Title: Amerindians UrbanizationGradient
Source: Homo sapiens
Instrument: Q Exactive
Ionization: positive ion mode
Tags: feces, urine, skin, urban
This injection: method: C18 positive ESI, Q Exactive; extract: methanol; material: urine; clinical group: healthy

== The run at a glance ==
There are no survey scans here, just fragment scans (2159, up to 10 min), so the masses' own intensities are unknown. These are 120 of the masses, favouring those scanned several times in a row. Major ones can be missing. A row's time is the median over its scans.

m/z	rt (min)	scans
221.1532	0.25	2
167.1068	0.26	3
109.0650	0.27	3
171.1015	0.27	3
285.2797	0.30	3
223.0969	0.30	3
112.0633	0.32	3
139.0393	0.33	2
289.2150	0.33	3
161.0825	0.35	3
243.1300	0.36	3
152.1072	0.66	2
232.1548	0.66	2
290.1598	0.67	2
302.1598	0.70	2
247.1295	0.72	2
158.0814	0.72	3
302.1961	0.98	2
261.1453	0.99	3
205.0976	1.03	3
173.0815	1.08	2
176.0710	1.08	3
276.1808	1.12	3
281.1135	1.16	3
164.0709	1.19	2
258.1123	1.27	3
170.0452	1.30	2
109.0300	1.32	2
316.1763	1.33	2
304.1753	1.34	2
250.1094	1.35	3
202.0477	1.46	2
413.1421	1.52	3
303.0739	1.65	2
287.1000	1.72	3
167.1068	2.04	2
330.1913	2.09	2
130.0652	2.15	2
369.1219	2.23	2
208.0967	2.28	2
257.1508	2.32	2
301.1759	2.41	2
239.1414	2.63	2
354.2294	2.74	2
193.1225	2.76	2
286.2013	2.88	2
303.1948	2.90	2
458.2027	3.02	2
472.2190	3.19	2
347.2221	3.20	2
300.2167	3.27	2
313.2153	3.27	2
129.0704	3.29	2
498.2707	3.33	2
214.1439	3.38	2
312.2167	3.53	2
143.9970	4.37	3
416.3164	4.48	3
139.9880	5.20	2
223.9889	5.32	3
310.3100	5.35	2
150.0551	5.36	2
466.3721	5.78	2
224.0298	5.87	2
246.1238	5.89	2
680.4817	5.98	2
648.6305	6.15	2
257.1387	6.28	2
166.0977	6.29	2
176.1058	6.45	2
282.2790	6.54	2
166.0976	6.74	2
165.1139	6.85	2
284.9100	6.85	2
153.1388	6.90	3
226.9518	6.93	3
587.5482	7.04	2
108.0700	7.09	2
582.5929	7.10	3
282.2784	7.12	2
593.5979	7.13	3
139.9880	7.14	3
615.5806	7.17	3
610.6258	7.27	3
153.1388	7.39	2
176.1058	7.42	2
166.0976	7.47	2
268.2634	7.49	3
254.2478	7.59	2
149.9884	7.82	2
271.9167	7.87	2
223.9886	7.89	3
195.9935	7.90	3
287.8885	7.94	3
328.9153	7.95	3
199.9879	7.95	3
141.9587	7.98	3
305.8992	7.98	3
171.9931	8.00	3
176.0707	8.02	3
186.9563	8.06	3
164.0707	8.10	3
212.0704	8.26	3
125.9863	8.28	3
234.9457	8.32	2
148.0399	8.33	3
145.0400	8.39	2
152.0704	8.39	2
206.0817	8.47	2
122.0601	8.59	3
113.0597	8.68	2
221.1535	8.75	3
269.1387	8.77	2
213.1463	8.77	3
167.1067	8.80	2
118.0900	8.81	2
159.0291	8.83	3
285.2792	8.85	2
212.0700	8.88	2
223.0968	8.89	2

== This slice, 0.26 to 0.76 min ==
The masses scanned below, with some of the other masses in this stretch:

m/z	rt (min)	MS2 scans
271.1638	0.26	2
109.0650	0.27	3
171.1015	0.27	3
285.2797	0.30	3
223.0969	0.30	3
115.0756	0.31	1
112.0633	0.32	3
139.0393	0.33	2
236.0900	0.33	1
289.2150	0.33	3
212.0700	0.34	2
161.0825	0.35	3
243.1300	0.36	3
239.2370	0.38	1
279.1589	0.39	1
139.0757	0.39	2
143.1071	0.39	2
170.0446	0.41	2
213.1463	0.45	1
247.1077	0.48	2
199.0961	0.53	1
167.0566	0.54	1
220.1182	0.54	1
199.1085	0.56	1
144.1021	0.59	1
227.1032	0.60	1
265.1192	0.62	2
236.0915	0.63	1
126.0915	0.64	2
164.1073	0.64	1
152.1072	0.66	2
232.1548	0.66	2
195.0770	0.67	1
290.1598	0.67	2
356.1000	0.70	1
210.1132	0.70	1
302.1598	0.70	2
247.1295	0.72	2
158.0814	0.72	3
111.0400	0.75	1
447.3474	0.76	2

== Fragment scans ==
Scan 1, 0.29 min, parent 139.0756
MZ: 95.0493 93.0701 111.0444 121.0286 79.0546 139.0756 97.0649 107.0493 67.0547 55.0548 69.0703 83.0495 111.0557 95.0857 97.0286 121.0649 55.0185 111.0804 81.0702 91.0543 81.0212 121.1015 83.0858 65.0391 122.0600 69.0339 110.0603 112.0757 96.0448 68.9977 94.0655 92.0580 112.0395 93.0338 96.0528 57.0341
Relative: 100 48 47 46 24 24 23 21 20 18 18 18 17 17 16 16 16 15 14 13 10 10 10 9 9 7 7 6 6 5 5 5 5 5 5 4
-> Composition C8H11O2+; not identified further. Confidence 1.00.
Peaks:
55.0185 C3H3O+ loss of C5H8O
55.0548 C4H7+ loss of C4H4O2
57.0341 C3H5O+ loss of C5H6O
65.0391 C5H5+ loss of C3H6O2
67.0547 C5H7+ loss of C3H4O2
68.9977 C3HO2+ loss of C5H10
69.0339 C4H5O+ loss of C4H6O
69.0703 C5H9+ loss of C3H2O2
79.0546 C6H7+ loss of C2H4O2
81.0702 C6H9+ loss of C2H2O2
83.0495 C5H7O+ loss of C3H4O
83.0858 C6H11+ loss of C2O2
91.0543 C7H7+ loss of CH4O2
93.0338 C6H5O+ loss of C2H6O
93.0701 C7H9+ loss of CH2O2
95.0493 C6H7O+ loss of C2H4O
95.0857 C7H11+ loss of CO2
97.0286 C5H5O2+ loss of C3H6
97.0649 C6H9O+ loss of C2H2O
107.0493 C7H7O+ loss of CH4O
111.0444 C6H7O2+ loss of C2H4
111.0804 C7H11O+ loss of CO
121.0649 C8H9O+ loss of H2O
139.0756 precursor

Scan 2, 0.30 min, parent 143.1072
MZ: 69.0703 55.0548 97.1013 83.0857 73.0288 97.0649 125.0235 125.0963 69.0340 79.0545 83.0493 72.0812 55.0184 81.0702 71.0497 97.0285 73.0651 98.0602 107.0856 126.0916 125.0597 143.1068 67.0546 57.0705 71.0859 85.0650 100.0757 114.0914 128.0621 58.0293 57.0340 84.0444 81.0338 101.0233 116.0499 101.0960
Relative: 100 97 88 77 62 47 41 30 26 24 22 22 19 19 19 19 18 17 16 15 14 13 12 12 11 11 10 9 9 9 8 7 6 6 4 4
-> Likely formula C8H14O2 ([M+H]+, ion C8H15O2+). Confidence 0.79.
Peaks:
55.0184 C3H3O+ loss of C5H12O
55.0548 C4H7+ loss of C4H8O2
57.0340 C3H5O+ loss of C5H10O
57.0705 C4H9+ loss of C4H6O2
67.0546 C5H7+ loss of C3H8O2
69.0340 C4H5O+ loss of C4H10O
69.0703 C5H9+ loss of C3H6O2
71.0497 C4H7O+ loss of C4H8O
71.0859 C5H11+ loss of C3H4O2
73.0288 C3H5O2+ loss of C5H10
73.0651 C4H9O+ loss of C4H6O
79.0545 C6H7+
81.0338 C5H5O+
81.0702 C6H9+ loss of C2H6O2
83.0493 C5H7O+ loss of C3H8O
83.0857 C6H11+ loss of C2H4O2
85.0650 C5H9O+ loss of C3H6O
97.0649 C6H9O+ loss of C2H6O
97.1013 C7H13+ loss of CH2O2
107.0856 C8H11+ loss of 2 H2O
125.0963 C8H13O+ loss of H2O
143.1068 precursor

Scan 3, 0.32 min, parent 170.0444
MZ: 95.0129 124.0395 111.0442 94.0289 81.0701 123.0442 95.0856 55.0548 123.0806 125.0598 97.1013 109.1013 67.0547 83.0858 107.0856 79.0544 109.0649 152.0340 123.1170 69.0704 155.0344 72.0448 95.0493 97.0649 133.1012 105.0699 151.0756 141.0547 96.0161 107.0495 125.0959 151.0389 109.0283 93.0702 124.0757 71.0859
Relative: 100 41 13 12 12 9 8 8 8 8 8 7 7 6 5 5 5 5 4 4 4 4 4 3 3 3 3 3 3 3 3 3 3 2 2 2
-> [M+H]+ of C7H7NO4; best candidate, uncertain: N-(2-furoyl)glycine, O=C(O)CNC(=O)c1ccco1. Confidence 0.57.
Ranked candidates for C7H7NO4 [M+H]+:
N-(2-furoyl)glycine, O=C(O)CNC(=O)c1ccco1, p=57%
none of these, p=43%
Peaks:
55.0548 C4H7+ loss of C3HNO4
67.0547 C5H7+ loss of C2HNO4
79.0544 C6H7+ loss of CHNO4
94.0289 C5H4NO+ loss of C2H4O3
95.0129 C5H3O2+ loss of C2H5NO2
111.0442 C6H7O2+ loss of CHNO2
124.0395 C6H6NO2+ loss of CH2O2
152.0340 C7H6NO3+ loss of H2O

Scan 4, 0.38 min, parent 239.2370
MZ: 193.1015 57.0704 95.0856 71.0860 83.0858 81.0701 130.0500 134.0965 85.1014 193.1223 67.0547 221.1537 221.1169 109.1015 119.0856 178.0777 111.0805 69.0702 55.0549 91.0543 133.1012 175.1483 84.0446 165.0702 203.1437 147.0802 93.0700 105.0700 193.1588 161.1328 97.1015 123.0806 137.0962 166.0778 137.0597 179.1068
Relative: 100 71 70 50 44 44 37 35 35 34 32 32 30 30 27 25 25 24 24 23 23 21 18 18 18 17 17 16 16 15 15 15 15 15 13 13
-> Composition C16H31O+; not identified further.

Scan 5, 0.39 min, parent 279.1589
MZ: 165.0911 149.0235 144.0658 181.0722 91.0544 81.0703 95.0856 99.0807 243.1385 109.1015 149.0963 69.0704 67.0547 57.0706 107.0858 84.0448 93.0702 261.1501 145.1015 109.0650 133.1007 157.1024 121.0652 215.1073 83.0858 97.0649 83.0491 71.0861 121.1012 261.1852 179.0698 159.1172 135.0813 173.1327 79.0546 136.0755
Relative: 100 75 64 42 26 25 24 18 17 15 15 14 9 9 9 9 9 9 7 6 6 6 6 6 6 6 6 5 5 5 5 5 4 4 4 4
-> Likely formula C16H22O4 ([M+H]+, ion C16H23O4+). Confidence 0.93.
Ranked candidates for C16H22O4 [M+H]+:
alpha-Cehc, Cc1c(C)c2c(c(C)c1O)CCC(C)(CCC(=O)O)O2, p=13%
alpha-tocopheronolactone, Cc1c(C)c(O)c(CCC2(C)CCC(=O)O2)c(C)c1O, p=13%
none of these, p=74%
Peaks:
57.0706 C4H9+
67.0547 C5H7+
69.0704 C5H9+
71.0861 C5H11+
79.0546 C6H7+
81.0703 C6H9+ loss of C10H14O4
83.0491 C5H7O+ loss of C11H16O3
83.0858 C6H11+ loss of C10H12O4
91.0544 C7H7+ loss of C9H16O4
93.0702 C7H9+ loss of C9H14O4
95.0856 C7H11+ loss of C9H12O4
97.0649 C6H9O+ loss of C10H14O3
99.0807 C6H11O+ loss of C10H12O3
107.0858 C8H11+ loss of C8H12O4
109.0650 C7H9O+ loss of C9H14O3
109.1015 C8H13+ loss of C8H10O4
121.0652 C8H9O+ loss of C8H14O3
121.1012 C9H13+ loss of C7H10O4
133.1007 C10H13+ loss of C6H10O4
135.0813 C9H11O+ loss of C7H12O3
145.1015 C11H13+ loss of C5H10O4
149.0235 C8H5O3+ loss of C8H18O
149.0963 C10H13O+ loss of C6H10O3
159.1172 C12H15+ loss of C4H8O4
165.0911 C10H13O2+ loss of C6H10O2
173.1327 C13H17+ loss of C3H6O4
179.0698 C10H11O3+ loss of C6H12O
215.1073 C14H15O2+
243.1385 C16H19O2+ loss of 2 H2O
261.1501 C16H21O3+ loss of H2O

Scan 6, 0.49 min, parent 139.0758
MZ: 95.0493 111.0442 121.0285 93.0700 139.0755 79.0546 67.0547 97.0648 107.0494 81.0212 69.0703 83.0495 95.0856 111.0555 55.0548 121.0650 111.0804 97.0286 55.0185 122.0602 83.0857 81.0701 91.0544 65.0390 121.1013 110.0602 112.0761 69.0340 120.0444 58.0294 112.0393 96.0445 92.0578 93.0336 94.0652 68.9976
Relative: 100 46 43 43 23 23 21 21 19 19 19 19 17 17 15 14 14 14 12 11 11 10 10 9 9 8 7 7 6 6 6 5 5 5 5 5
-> Likely formula C8H10O2 ([M+H]+, ion C8H11O2+). Confidence 0.89.
Peaks:
55.0185 C3H3O+ loss of C5H8O
55.0548 C4H7+ loss of C4H4O2
65.0390 C5H5+ loss of C3H6O2
67.0547 C5H7+ loss of C3H4O2
68.9976 C3HO2+ loss of C5H10
69.0340 C4H5O+ loss of C4H6O
69.0703 C5H9+ loss of C3H2O2
79.0546 C6H7+ loss of C2H4O2
81.0701 C6H9+ loss of C2H2O2
83.0495 C5H7O+ loss of C3H4O
83.0857 C6H11+ loss of C2O2
91.0544 C7H7+ loss of CH4O2
93.0336 C6H5O+ loss of C2H6O
93.0700 C7H9+ loss of CH2O2
95.0493 C6H7O+ loss of C2H4O
95.0856 C7H11+ loss of CO2
97.0286 C5H5O2+ loss of C3H6
97.0648 C6H9O+ loss of C2H2O
107.0494 C7H7O+ loss of CH4O
111.0442 C6H7O2+ loss of C2H4
111.0804 C7H11O+ loss of CO
121.0650 C8H9O+ loss of H2O
139.0755 precursor

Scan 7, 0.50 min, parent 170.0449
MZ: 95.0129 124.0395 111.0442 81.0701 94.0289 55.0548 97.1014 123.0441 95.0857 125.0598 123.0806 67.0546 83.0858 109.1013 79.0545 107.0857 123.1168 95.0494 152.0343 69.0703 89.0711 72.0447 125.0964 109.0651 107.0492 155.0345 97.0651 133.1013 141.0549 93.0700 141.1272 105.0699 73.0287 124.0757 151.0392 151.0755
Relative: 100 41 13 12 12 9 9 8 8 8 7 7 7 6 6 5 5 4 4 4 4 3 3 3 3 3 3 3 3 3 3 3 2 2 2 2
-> Likely N-(2-furoyl)glycine, O=C(O)CNC(=O)c1ccco1 or a close isomer (C7H7NO4, [M+H]+). Confidence 0.79.
Ranked candidates for C7H7NO4 [M+H]+:
N-(2-furoyl)glycine, O=C(O)CNC(=O)c1ccco1, p=42%
none of these, p=58%
Peaks:
55.0548 C4H7+ loss of C3HNO4
67.0546 C5H7+ loss of C2HNO4
79.0545 C6H7+ loss of CHNO4
94.0289 C5H4NO+ loss of C2H4O3
95.0129 C5H3O2+ loss of C2H5NO2
95.0494 C6H7O+ loss of CHNO3
111.0442 C6H7O2+ loss of CHNO2
124.0395 C6H6NO2+ loss of CH2O2
152.0343 C7H6NO3+ loss of H2O

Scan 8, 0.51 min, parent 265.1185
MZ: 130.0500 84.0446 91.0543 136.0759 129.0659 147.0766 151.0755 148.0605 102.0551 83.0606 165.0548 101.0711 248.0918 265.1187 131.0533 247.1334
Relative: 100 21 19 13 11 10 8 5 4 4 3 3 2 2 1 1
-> Phenylacetylglutamine, C13H16N2O4, [M+H]+, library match (level 2). SMILES NC(=O)CCC(NC(=O)Cc1ccccc1)C(=O)O.
Peaks:
83.0606 C4H7N2+ loss of C9H10O4
84.0446 C4H6NO+ loss of C9H11NO3
91.0543 C7H7+ benzyl/tropylium
101.0711 C4H9N2O+ loss of C9H8O3
102.0551 C4H8NO2+ loss of C9H9NO2
129.0659 C5H9N2O2+ loss of C8H8O2
130.0500 C5H8NO3+ from *C(CCC(N)=O)C(=O)O
136.0759 C8H10NO+ from *NC(=O)Cc1ccccc1
147.0766 C5H11N2O3+ from *NC(CCC(N)=O)C(=O)O
248.0918 C13H14NO4+ loss of NH3
265.1187 precursor

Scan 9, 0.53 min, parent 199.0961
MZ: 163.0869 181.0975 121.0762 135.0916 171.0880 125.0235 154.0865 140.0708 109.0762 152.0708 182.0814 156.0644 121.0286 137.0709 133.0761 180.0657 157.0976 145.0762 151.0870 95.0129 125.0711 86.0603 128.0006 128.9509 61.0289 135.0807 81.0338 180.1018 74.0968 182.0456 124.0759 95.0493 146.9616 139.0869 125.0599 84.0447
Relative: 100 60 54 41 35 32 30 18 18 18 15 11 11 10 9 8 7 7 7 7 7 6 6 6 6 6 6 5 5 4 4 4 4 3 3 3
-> Composition C10H15O4+; not identified further. A better scan would help confirm this. Some main peaks are unassigned, so the spectrum may be mixed.

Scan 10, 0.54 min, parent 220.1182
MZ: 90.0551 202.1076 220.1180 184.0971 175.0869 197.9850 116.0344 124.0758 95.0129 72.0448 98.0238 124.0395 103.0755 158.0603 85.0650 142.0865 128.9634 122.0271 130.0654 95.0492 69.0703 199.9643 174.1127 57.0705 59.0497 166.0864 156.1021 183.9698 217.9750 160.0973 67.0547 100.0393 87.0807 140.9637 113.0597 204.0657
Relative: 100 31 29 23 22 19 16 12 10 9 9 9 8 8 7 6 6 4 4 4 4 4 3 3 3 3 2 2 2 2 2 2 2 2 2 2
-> [M+H]+ of C9H17NO5. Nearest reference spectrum pantothenic acid, CC(C)(CO)C(O)C(=O)NCCC(=O)O; the fit is partial, so an isomer is as likely.
Peaks:
57.0705 C4H9+ loss of C5H9NO5
59.0497 C3H7O+ loss of C6H11NO4
67.0547 C5H7+ loss of C4H11NO5
69.0703 C5H9+ loss of C4H9NO5
72.0448 C3H6NO+ loss of C6H12O4
85.0650 C5H9O+ loss of C4H9NO4
87.0807 C5H11O+ loss of C4H7NO4
90.0551 C3H8NO2+ loss of C6H10O3
95.0492 C6H7O+
98.0238 C4H4NO2+
100.0393 C4H6NO2+ loss of C5H12O3
103.0755 C5H11O2+ loss of C4H7NO3
113.0597 C6H9O2+ loss of C3H9NO3
116.0344 C4H6NO3+ loss of C5H12O2
124.0758 C7H10NO+
142.0865 C7H12NO2+ loss of C2H6O3
156.1021 C8H14NO2+ loss of CH2O2 + H2O
160.0973 C7H14NO3+ loss of C2H4O2
166.0864 C9H12NO2+ loss of 3 H2O
174.1127 C8H16NO3+ loss of CH2O2
184.0971 C9H14NO3+ loss of 2 H2O
202.1076 C9H16NO4+ loss of H2O
220.1180 precursor

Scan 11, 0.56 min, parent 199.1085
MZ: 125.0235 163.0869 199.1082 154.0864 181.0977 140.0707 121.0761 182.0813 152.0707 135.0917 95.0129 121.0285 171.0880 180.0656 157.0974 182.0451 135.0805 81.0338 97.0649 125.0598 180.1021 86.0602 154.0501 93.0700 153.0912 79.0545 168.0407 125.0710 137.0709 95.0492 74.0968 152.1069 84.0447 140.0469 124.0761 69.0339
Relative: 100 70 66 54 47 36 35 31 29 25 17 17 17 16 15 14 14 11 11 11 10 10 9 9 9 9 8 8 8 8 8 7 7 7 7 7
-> Likely formula C9H14N2O3 ([M+H]+, ion C9H15N2O3+). Confidence 0.72.
Peaks:
69.0339 C4H5O+ loss of C5H10N2O2
74.0968 C4H12N+ loss of C5H3NO3
79.0545 C6H7+ loss of C3H8N2O3
81.0338 C5H5O+ loss of C4H10N2O2
84.0447 C4H6NO+ loss of C5H9NO2
86.0602 C4H8NO+ loss of C5H7NO2
93.0700 C7H9+ loss of C2H6N2O3
95.0129 C5H3O2+ loss of C4H12N2O
95.0492 C6H7O+ loss of C3H8N2O2
97.0649 C6H9O+ loss of C3H6N2O2
121.0285 C7H5O2+
121.0761 C7H9N2+ loss of C2H6O3
124.0761 C7H10NO+ loss of C2H5NO2
125.0235 C6H5O3+ loss of C3H10N2
125.0598 C7H9O2+ loss of C2H6N2O
125.0710 C6H9N2O+ loss of C3H6O2
135.0917 C8H11N2+ loss of CH2O2 + H2O
137.0709 C7H9N2O+ loss of C2H6O2
140.0707 C7H10NO2+ loss of C2H5NO
152.0707 C8H10NO2+ loss of CH5NO
154.0501 C7H8NO3+ loss of C2H7N
154.0864 C8H12NO2+ loss of CH3NO
157.0974 C7H13N2O2+ loss of C2H2O
163.0869 C9H11N2O+ loss of 2 H2O
181.0977 C9H13N2O2+ loss of H2O
182.0813 C9H12NO3+ loss of NH3
199.1082 precursor

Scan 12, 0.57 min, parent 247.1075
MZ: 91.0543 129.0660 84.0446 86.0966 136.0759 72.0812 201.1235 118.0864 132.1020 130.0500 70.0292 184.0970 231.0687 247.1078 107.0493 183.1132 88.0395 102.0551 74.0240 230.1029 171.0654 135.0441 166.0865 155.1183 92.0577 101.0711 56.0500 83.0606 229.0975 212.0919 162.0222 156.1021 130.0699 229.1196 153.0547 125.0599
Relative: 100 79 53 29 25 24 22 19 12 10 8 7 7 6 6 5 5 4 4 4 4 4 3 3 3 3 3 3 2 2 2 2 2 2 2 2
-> [M+H]+ of C13H14N2O3. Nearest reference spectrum Antineoplaston A10, O=C1CCC(NC(=O)Cc2ccccc2)C(=O)N1; the fit is partial, so an isomer is as likely.
Peaks:
56.0500 C3H6N+ loss of C10H9NO3
83.0606 C4H7N2+ loss of C9H8O3
84.0446 C4H6NO+ loss of C9H9NO2
91.0543 C7H7+ loss of C6H8N2O3
101.0711 C4H9N2O+ loss of C9H6O2
129.0660 C5H9N2O2+ loss of C8H6O
136.0759 C8H10NO+ loss of C5H5NO2
229.0975 C13H13N2O2+ loss of H2O
247.1078 precursor

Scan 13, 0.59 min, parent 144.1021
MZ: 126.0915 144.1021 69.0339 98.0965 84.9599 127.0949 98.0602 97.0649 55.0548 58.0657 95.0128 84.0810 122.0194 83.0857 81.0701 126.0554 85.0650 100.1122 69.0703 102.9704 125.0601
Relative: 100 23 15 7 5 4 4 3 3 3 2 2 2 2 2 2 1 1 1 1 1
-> Composition C7H14NO2+; not identified further. Confidence 1.00.
Peaks:
69.0339 C4H5O+ loss of C3H9NO
98.0965 C6H12N+ loss of CH2O2
126.0915 C7H12NO+ loss of H2O
144.1021 precursor

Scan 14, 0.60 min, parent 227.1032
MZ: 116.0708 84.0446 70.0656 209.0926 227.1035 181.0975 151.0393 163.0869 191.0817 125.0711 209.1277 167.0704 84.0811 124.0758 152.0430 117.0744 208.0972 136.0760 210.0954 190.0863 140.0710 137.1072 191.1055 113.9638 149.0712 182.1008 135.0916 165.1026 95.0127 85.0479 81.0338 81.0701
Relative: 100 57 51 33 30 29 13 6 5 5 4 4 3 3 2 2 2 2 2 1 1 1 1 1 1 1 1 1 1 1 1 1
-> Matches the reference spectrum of PyroGlu-Pro. Formula C10H14N2O4, ion [M+H]+, structure N1C(=O)CCC1C(=O)N1CCCC1C(=O)O.
Peaks:
70.0656 C4H8N+ pyrrolinium (proline/pyrrolidine immonium)
84.0446 C4H6NO+ from *C1CCC(=O)N1
84.0811 C5H10N+ loss of C5H5NO4
116.0708 C5H10NO2+ loss of C5H5NO2
125.0711 C6H9N2O+ loss of C4H6O3
181.0975 C9H13N2O2+ loss of CH2O2
209.0926 C10H13N2O3+ loss of H2O
227.1035 precursor

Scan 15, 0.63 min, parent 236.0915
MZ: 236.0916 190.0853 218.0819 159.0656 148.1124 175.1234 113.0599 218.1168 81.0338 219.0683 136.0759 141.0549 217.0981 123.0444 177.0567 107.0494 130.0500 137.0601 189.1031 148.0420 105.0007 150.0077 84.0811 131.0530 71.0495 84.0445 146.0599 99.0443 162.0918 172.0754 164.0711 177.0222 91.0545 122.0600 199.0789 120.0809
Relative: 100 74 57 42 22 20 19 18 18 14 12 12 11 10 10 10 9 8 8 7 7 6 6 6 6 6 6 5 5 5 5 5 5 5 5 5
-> Composition C12H14NO4+; not identified further. Confidence 0.98.
Peaks:
71.0495 C4H7O+ loss of C8H7NO3
81.0338 C5H5O+ loss of C7H9NO3
84.0445 C4H6NO+ loss of C8H8O3
84.0811 C5H10N+ loss of C7H4O4
91.0545 C7H7+ loss of C5H7NO4
99.0443 C5H7O2+ loss of C7H7NO2
107.0494 C7H7O+ loss of C5H7NO3
113.0599 C6H9O2+ loss of C6H5NO2
120.0809 C8H10N+ loss of C4H4O4
122.0600 C7H8NO+ loss of C5H6O3
123.0444 C7H7O2+ loss of C5H7NO2
130.0500 C5H8NO3+ loss of C7H6O
136.0759 C8H10NO+ loss of C4H4O3
137.0601 C8H9O2+ loss of C4H5NO2
141.0549 C7H9O3+ loss of C5H5NO
146.0599 C9H8NO+ loss of C3H6O3
148.1124 C10H14N+ loss of C2O4
159.0656 C7H11O4+ loss of C5H3N
162.0918 C10H12NO+ loss of C2H2O3
164.0711 C9H10NO2+ loss of C3H4O2
172.0754 C11H10NO+ loss of CH2O2 + H2O
218.0819 C12H12NO3+ loss of H2O
236.0916 precursor

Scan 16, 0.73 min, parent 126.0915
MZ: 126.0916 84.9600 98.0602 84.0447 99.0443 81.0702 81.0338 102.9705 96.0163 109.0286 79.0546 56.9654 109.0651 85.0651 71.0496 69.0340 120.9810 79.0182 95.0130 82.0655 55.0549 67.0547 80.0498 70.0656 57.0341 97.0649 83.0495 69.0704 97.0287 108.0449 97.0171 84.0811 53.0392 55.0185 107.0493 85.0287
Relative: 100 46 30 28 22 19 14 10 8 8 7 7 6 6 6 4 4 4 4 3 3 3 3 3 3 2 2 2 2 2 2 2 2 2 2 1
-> Composition C7H12NO+; not identified further. Possibly formed in the source. Confidence 0.95.
Peaks:
55.0549 C4H7+ loss of C3H5NO
57.0341 C3H5O+ loss of C4H7N
67.0547 C5H7+ loss of C2H5NO
69.0340 C4H5O+ loss of C3H7N
69.0704 C5H9+ loss of C2H3NO
70.0656 C4H8N+ loss of C3H4O
71.0496 C4H7O+ loss of C3H5N
79.0546 C6H7+ loss of CH5NO
80.0498 C5H6N+ loss of C2H6O
81.0338 C5H5O+ loss of C2H7N
81.0702 C6H9+ loss of CH3NO
82.0655 C5H8N+ loss of C2H4O
83.0495 C5H7O+ loss of C2H5N
84.0447 C4H6NO+ loss of C3H6
85.0651 C5H9O+ loss of C2H3N
97.0649 C6H9O+ loss of CH3N
98.0602 C5H8NO+ loss of C2H4
109.0651 C7H9O+ loss of NH3
126.0916 precursor

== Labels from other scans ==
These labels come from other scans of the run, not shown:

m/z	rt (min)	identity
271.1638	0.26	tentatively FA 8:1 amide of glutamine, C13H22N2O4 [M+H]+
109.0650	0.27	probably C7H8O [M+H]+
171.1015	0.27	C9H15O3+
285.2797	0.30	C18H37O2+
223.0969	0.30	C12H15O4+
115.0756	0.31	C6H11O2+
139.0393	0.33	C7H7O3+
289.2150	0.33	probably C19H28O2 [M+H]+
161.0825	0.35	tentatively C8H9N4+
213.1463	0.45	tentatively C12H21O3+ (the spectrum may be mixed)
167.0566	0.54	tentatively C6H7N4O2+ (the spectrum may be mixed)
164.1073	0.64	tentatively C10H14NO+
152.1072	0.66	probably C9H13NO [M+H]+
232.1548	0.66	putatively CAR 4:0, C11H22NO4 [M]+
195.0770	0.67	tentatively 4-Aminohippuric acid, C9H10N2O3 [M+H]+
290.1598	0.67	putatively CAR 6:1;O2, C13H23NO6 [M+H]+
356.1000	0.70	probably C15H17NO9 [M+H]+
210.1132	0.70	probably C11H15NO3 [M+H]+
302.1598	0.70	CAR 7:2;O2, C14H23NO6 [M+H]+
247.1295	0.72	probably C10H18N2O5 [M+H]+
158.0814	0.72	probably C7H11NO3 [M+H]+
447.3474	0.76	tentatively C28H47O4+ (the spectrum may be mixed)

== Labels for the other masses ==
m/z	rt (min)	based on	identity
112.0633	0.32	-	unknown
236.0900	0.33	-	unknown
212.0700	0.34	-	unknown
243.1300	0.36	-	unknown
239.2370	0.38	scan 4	probably C16H31O+
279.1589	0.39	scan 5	probably C16H22O4 [M+H]+
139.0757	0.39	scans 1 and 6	probably C8H10O2 [M+H]+
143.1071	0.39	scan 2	probably C8H14O2 [M+H]+
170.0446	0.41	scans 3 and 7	likely N-(2-furoyl)glycine or an isomer, C7H7NO4 [M+H]+
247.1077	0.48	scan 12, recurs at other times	tentatively Antineoplaston A10 or an isomer, C13H14N2O3 [M+H]+ (perhaps background, or a peak's tail)
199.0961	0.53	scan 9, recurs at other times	probably C10H15O4+ (the spectrum may be mixed) (perhaps background, or a peak's tail)
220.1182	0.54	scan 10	tentatively pantothenic acid or an isomer, C9H17NO5 [M+H]+
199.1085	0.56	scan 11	probably C9H14N2O3 [M+H]+
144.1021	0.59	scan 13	C7H14NO2+
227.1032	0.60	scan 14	putatively PyroGlu-Pro, C10H14N2O4 [M+H]+
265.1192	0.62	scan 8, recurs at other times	putatively Phenylacetylglutamine, C13H16N2O4 [M+H]+ (perhaps background, or a peak's tail)
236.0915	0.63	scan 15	C12H14NO4+
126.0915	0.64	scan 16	C7H12NO+
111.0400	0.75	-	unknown